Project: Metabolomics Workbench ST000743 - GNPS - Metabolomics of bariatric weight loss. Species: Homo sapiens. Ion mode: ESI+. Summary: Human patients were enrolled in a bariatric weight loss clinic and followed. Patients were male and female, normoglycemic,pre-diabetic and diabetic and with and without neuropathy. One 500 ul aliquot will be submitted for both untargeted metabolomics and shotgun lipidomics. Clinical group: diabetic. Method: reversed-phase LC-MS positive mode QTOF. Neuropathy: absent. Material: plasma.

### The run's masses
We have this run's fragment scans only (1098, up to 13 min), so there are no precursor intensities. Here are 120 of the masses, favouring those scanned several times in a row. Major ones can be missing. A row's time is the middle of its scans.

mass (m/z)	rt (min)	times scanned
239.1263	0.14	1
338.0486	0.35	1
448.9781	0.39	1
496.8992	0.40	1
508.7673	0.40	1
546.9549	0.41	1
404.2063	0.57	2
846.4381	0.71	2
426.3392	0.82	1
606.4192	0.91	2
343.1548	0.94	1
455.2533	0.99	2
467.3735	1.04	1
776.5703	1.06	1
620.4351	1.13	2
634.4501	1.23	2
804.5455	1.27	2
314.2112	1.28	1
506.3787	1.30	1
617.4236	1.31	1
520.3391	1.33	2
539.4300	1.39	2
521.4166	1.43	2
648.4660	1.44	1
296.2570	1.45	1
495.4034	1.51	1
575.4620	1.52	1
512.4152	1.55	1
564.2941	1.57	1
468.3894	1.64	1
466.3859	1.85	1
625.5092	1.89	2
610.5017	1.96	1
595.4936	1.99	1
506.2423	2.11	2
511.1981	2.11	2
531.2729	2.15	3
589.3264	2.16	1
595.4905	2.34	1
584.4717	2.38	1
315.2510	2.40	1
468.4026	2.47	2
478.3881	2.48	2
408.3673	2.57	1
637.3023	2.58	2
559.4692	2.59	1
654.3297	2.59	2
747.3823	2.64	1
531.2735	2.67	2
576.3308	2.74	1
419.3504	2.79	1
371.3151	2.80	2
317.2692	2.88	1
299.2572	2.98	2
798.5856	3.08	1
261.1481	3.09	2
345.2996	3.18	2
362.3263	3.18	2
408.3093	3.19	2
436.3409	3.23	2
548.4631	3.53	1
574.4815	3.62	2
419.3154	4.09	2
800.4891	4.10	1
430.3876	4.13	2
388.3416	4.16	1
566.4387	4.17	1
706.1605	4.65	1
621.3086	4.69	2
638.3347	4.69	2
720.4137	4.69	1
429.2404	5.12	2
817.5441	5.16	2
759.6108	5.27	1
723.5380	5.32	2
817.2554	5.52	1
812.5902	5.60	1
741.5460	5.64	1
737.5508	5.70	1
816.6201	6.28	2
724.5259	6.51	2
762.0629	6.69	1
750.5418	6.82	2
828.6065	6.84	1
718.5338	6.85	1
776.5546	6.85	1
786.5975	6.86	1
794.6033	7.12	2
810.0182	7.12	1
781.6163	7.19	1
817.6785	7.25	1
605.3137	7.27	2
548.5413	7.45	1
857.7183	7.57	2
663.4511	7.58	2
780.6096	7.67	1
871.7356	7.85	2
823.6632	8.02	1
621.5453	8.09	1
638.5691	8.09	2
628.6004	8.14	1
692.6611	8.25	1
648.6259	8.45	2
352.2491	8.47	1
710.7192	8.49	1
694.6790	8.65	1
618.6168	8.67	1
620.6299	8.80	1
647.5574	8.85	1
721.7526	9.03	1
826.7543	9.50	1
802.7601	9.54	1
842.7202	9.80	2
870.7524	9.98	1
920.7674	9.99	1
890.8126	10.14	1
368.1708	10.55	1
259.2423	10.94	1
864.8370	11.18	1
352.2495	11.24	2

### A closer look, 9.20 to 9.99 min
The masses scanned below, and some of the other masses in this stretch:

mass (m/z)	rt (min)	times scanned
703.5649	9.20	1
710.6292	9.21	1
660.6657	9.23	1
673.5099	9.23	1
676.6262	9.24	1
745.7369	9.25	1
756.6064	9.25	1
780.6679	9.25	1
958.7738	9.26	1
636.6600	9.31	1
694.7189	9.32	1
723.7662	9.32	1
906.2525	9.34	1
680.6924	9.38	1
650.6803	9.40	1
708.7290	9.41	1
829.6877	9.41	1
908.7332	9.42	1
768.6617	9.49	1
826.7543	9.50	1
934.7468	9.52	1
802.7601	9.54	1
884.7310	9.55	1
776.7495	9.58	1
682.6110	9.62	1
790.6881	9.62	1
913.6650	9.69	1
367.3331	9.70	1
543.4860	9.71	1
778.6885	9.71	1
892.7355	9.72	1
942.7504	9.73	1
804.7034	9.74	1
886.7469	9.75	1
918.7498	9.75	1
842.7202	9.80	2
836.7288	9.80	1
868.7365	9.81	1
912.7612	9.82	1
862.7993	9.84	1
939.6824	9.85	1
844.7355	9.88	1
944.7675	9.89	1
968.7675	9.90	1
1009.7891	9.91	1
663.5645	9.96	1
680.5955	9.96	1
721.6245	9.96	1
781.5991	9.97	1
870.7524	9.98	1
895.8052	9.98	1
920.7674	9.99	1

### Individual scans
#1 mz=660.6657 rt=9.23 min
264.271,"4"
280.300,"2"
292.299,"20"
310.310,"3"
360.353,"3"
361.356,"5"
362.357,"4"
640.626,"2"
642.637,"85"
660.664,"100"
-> Tentative composition C44H86NO2+. A better scan would help confirm this.

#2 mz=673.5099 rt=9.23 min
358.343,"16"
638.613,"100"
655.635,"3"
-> Reads as inorganic or metal-containing ion. A better scan would help confirm this. Estimated probability 0.78.

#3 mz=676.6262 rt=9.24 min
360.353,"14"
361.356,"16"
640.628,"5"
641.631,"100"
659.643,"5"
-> Reads as inorganic or metal-containing ion. Estimated probability 0.80.

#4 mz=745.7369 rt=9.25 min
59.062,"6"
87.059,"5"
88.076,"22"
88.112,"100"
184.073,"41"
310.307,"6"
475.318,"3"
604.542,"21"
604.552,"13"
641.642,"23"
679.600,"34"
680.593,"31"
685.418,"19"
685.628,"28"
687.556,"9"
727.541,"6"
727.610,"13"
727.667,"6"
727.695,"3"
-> Small ions: 88.112 C5H14N+, 88.076 C4H10NO+. No formula scored well. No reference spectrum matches.

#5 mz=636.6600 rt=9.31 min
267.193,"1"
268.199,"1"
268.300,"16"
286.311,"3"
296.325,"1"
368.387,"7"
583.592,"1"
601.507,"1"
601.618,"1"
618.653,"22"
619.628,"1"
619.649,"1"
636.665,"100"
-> Tentatively N-[(2S,3R)-3-hydroxyoctadecan-2-yl]tetracosanamide, CCCCCCCCCCCCCCCCCCCCCCCC(=O)NC(C)C(O)CCCCCCCCCCCCCCC or a related isomer (C42H85NO2, [M+H]+). Estimated probability 0.53.
Peak assignments: 268.300 = C18H38N+ | 286.311 = C18H40NO+ | 368.387 = C24H50NO+ | 618.653 = C42H84NO+ (loss of H2O) | 636.665 = precursor

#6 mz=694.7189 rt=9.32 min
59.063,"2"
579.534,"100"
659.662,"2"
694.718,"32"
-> Reads as inorganic or metal-containing ion. A better scan would help confirm this. Estimated probability 0.65.

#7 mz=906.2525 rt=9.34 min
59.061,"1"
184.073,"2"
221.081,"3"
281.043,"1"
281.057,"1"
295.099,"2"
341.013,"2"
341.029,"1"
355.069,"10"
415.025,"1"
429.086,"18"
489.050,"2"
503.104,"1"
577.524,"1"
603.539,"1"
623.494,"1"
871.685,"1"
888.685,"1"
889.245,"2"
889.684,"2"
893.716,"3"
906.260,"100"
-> Reads as siloxane background ion. A better scan would help confirm this. Estimated probability 0.93.

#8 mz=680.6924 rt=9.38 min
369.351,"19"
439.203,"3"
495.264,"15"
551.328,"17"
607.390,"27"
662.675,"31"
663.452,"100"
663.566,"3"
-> The ion is C44H90NO3+.

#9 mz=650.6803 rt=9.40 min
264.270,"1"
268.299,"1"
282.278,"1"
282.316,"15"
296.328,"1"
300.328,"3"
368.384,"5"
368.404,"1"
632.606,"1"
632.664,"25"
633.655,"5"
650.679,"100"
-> Ion C43H88NO2+, likely [M+H]+ of C43H87NO2; structure open.

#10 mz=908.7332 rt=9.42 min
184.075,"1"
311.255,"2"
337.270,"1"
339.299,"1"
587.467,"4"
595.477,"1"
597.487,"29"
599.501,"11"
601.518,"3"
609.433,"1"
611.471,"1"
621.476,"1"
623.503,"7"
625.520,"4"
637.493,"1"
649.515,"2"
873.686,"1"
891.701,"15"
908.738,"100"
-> Ion C57H98NO7+, likely [M+NH4]+ of C57H94O7; structure open. Estimated probability 0.96. Class: Glycerolipids.
Peak assignments: 587.467 = C37H63O5+ | 597.487 = C39H65O4+ | 599.501 = C39H67O4+ | 601.518 = C39H69O4+ | 623.503 = C41H67O4+ | 625.520 = C41H69O4+ | 908.738 = precursor

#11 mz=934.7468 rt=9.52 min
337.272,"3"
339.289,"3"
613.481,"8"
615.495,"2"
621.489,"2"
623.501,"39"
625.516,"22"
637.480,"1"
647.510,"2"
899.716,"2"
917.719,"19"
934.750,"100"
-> Ion C59H100NO7+, likely [M+NH4]+ of C59H96O7; structure open. Estimated probability 0.89. Class: Glycerolipids.
Peak assignments: 337.272 = C21H37O3+ | 339.289 = C21H39O3+ | 613.481 = C39H65O5+ | 615.495 = C39H67O5+ | 621.489 = C41H65O4+ | 623.501 = C41H67O4+ | 625.516 = C41H69O4+ | 899.716 = C59H95O6+ (loss of H2O + NH3) | 917.719 = C59H97O7+ (loss of NH3) | 934.750 = precursor

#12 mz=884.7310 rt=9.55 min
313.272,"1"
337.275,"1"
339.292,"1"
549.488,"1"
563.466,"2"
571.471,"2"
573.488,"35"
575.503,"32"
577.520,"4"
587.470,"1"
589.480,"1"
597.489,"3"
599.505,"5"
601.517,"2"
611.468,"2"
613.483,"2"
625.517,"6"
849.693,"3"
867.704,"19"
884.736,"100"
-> Tentative composition C55H98NO7+.
Peak assignments: 563.466 = C35H63O5+ | 571.471 = C37H63O4+ | 573.488 = C37H65O4+ | 575.503 = C37H67O4+ | 577.520 = C37H69O4+ | 597.489 = C39H65O4+ | 599.505 = C39H67O4+ | 601.517 = C39H69O4+ | 611.468 = C39H63O5+ | 613.483 = C39H65O5+ | 625.517 = C41H69O4+ | 849.693 = C55H93O6+ (loss of H2O + NH3) | 867.704 = C55H95O7+ (loss of NH3) | 884.736 = precursor

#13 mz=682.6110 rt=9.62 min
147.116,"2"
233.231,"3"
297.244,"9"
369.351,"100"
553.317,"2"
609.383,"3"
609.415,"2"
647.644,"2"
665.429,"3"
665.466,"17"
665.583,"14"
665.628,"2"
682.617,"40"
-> Likely the lipid CE 18:2;O (C45H76O3, [M+NH4]+). A better scan would help confirm this. Estimated probability 0.88.
Peak assignments: 369.351 = C27H45+ | 665.583 = C45H77O3+ (loss of NH3) | 682.617 = precursor

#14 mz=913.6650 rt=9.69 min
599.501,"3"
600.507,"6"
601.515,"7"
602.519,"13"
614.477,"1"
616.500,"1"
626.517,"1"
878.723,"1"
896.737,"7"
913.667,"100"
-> Tentative composition C57H94KO6+.
Peak assignments: 599.501 = C39H67O4+ | 600.507 = C41H69K+• | 602.519 = C41H71K+• | 913.667 = precursor

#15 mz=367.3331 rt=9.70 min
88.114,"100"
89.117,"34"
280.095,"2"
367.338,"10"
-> Tentative composition C27H43+. Possibly formed in the source. Some main peaks are unassigned, so the spectrum may be mixed.

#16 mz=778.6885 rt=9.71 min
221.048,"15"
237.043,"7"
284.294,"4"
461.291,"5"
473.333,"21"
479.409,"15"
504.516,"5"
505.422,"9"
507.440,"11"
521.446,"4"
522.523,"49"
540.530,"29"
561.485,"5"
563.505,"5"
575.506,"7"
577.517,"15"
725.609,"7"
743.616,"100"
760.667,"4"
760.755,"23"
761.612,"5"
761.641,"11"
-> The ion is C48H92NO6+.

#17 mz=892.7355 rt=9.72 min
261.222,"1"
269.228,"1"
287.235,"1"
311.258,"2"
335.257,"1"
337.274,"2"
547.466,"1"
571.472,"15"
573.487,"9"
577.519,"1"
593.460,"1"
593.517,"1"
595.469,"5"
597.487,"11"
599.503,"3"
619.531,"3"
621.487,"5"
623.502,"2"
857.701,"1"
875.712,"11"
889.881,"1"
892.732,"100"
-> Level 3: TG 54:8 | C57H94O6 | [M+NH4]+.
Peak assignments: 261.222 = C18H29O+ | 269.228 = C20H29+ | 311.258 = C19H35O3+ | 335.257 = C21H35O3+ | 337.274 = C21H37O3+ | 571.472 = C37H63O4+ | 573.487 = C37H65O4+ | 577.519 = C37H69O4+ | 593.460 = C39H61O4+ | 595.469 = C39H63O4+ | 597.487 = C39H65O4+ | 599.503 = C39H67O4+ | 619.531 = C39H71O5+ | 621.487 = C41H65O4+ | 623.502 = C41H67O4+ | 857.701 = C57H93O5+ (loss of H2O + NH3) | 875.712 = C57H95O6+ (loss of NH3) | 892.732 = precursor

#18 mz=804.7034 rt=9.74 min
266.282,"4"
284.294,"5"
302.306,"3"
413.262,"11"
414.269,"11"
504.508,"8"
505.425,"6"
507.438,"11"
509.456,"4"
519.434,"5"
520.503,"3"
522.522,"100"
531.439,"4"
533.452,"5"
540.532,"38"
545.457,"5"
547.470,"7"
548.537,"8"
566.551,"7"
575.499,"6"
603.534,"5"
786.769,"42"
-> The ion is C50H94NO6+. A better scan would help confirm this.

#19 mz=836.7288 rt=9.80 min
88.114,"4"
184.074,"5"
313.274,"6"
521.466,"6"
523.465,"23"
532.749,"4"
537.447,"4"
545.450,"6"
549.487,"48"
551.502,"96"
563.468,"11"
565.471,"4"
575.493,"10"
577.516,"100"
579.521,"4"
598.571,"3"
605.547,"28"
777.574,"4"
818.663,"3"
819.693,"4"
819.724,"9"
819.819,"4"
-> Tentative composition C51H98NO7+. Estimated probability 0.67.
Peak assignments: 313.274 = C19H37O3+ | 549.487 = C35H65O4+ | 551.502 = C35H67O4+ | 563.468 = C35H63O5+ | 575.493 = C36H65NO4+• | 577.516 = C37H69O4+

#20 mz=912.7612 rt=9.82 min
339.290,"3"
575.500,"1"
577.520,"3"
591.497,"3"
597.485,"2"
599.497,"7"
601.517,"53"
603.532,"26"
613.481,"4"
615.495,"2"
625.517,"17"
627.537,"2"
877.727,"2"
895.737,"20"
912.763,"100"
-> Tentative composition C57H102NO7+.
Peak assignments: 339.290 = C21H39O3+ | 577.520 = C37H69O4+ | 591.497 = C37H67O5+ | 601.517 = C39H69O4+ | 603.532 = C39H71O4+ | 613.481 = C39H65O5+ | 615.495 = C39H67O5+ | 625.517 = C41H69O4+ | 877.727 = C57H97O6+ (loss of H2O + NH3) | 895.737 = C57H99O7+ (loss of NH3) | 912.763 = precursor

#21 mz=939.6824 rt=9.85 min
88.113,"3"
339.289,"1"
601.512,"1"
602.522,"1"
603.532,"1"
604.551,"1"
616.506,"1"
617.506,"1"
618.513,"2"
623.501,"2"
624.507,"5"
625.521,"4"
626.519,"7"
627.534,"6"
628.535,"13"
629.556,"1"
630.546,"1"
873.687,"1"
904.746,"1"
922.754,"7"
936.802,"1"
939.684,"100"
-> Tentative composition C59H96KO6+.
Peak assignments: 339.289 = C21H39O3+ | 601.512 = C41H70K+ | 603.532 = C39H71O4+ | 617.506 = C41H70KO+ | 618.513 = C41H71KO+• | 625.521 = C41H69O4+ | 626.519 = C43H71K+• | 627.534 = C41H71O4+ | 628.535 = C43H73K+• | 939.684 = precursor

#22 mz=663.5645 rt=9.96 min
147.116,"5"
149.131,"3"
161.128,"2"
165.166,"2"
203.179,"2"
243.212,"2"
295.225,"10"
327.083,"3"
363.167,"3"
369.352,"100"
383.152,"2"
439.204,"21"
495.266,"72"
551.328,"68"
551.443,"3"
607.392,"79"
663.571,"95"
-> Ion C45H75O3+, likely [M+H]+ of C45H74O3; structure open.

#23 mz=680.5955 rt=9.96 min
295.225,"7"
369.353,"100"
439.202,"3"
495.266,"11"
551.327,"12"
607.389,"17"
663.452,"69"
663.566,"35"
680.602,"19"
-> The ion is C45H78NO3+. This ion alone may not settle the call.

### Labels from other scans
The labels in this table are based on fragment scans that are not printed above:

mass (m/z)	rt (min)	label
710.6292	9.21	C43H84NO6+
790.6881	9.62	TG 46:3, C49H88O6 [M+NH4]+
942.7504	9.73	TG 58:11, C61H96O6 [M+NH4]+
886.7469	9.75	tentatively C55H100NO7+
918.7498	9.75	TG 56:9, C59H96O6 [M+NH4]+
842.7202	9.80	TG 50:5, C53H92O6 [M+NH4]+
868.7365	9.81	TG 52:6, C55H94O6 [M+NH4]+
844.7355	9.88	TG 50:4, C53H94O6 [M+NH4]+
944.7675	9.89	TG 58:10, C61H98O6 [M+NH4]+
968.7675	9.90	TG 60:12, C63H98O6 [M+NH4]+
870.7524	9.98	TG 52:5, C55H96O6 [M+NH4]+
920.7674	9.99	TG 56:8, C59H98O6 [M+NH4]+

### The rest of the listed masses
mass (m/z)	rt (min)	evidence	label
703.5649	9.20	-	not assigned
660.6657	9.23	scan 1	tentatively C44H86NO2+
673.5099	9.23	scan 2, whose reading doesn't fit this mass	not assigned
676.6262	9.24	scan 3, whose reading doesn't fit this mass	not assigned
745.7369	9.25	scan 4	not assigned
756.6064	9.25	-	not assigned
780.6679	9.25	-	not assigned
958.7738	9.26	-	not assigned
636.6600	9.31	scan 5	tentatively N-[(2S,3R)-3-hydroxyoctadecan-2-yl]tetracosanamide or an isomer, C42H85NO2 [M+H]+
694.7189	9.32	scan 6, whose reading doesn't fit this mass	not assigned
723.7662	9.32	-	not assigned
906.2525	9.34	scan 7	probably a siloxane background ion
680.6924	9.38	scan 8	probably C44H90NO3+
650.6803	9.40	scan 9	probably C43H87NO2 [M+H]+
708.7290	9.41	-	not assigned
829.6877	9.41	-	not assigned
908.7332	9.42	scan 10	probably C57H94O7 [M+NH4]+
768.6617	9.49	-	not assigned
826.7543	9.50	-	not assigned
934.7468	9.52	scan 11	probably C59H96O7 [M+NH4]+
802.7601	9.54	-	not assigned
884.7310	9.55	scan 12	tentatively C55H98NO7+
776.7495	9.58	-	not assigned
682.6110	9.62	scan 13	likely CE 18:2;O, C45H76O3 [M+NH4]+
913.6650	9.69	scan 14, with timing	probably [M+K]+ of the molecule that gives 892.7355 (TG 54:8)
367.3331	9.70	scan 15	tentatively C27H43+ (the spectrum may be mixed)
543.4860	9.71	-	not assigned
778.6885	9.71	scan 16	probably C48H92NO6+
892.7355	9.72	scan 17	TG 54:8, C57H94O6 [M+NH4]+
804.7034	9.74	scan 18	probably C50H94NO6+
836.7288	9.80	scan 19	tentatively C51H98NO7+
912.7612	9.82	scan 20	tentatively C57H102NO7+
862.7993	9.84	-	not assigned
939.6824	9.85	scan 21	tentatively C59H96KO6+
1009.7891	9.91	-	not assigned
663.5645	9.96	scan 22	probably C45H74O3 [M+H]+
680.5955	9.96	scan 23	probably C45H78NO3+
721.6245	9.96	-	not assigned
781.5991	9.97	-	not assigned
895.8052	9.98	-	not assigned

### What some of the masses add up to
- At 9.72 min, 2 masses probably come from one molecule, TG 54:8 (C57H94O6): 892.7355 [M+NH4]+ and 913.6650 [M+K]+.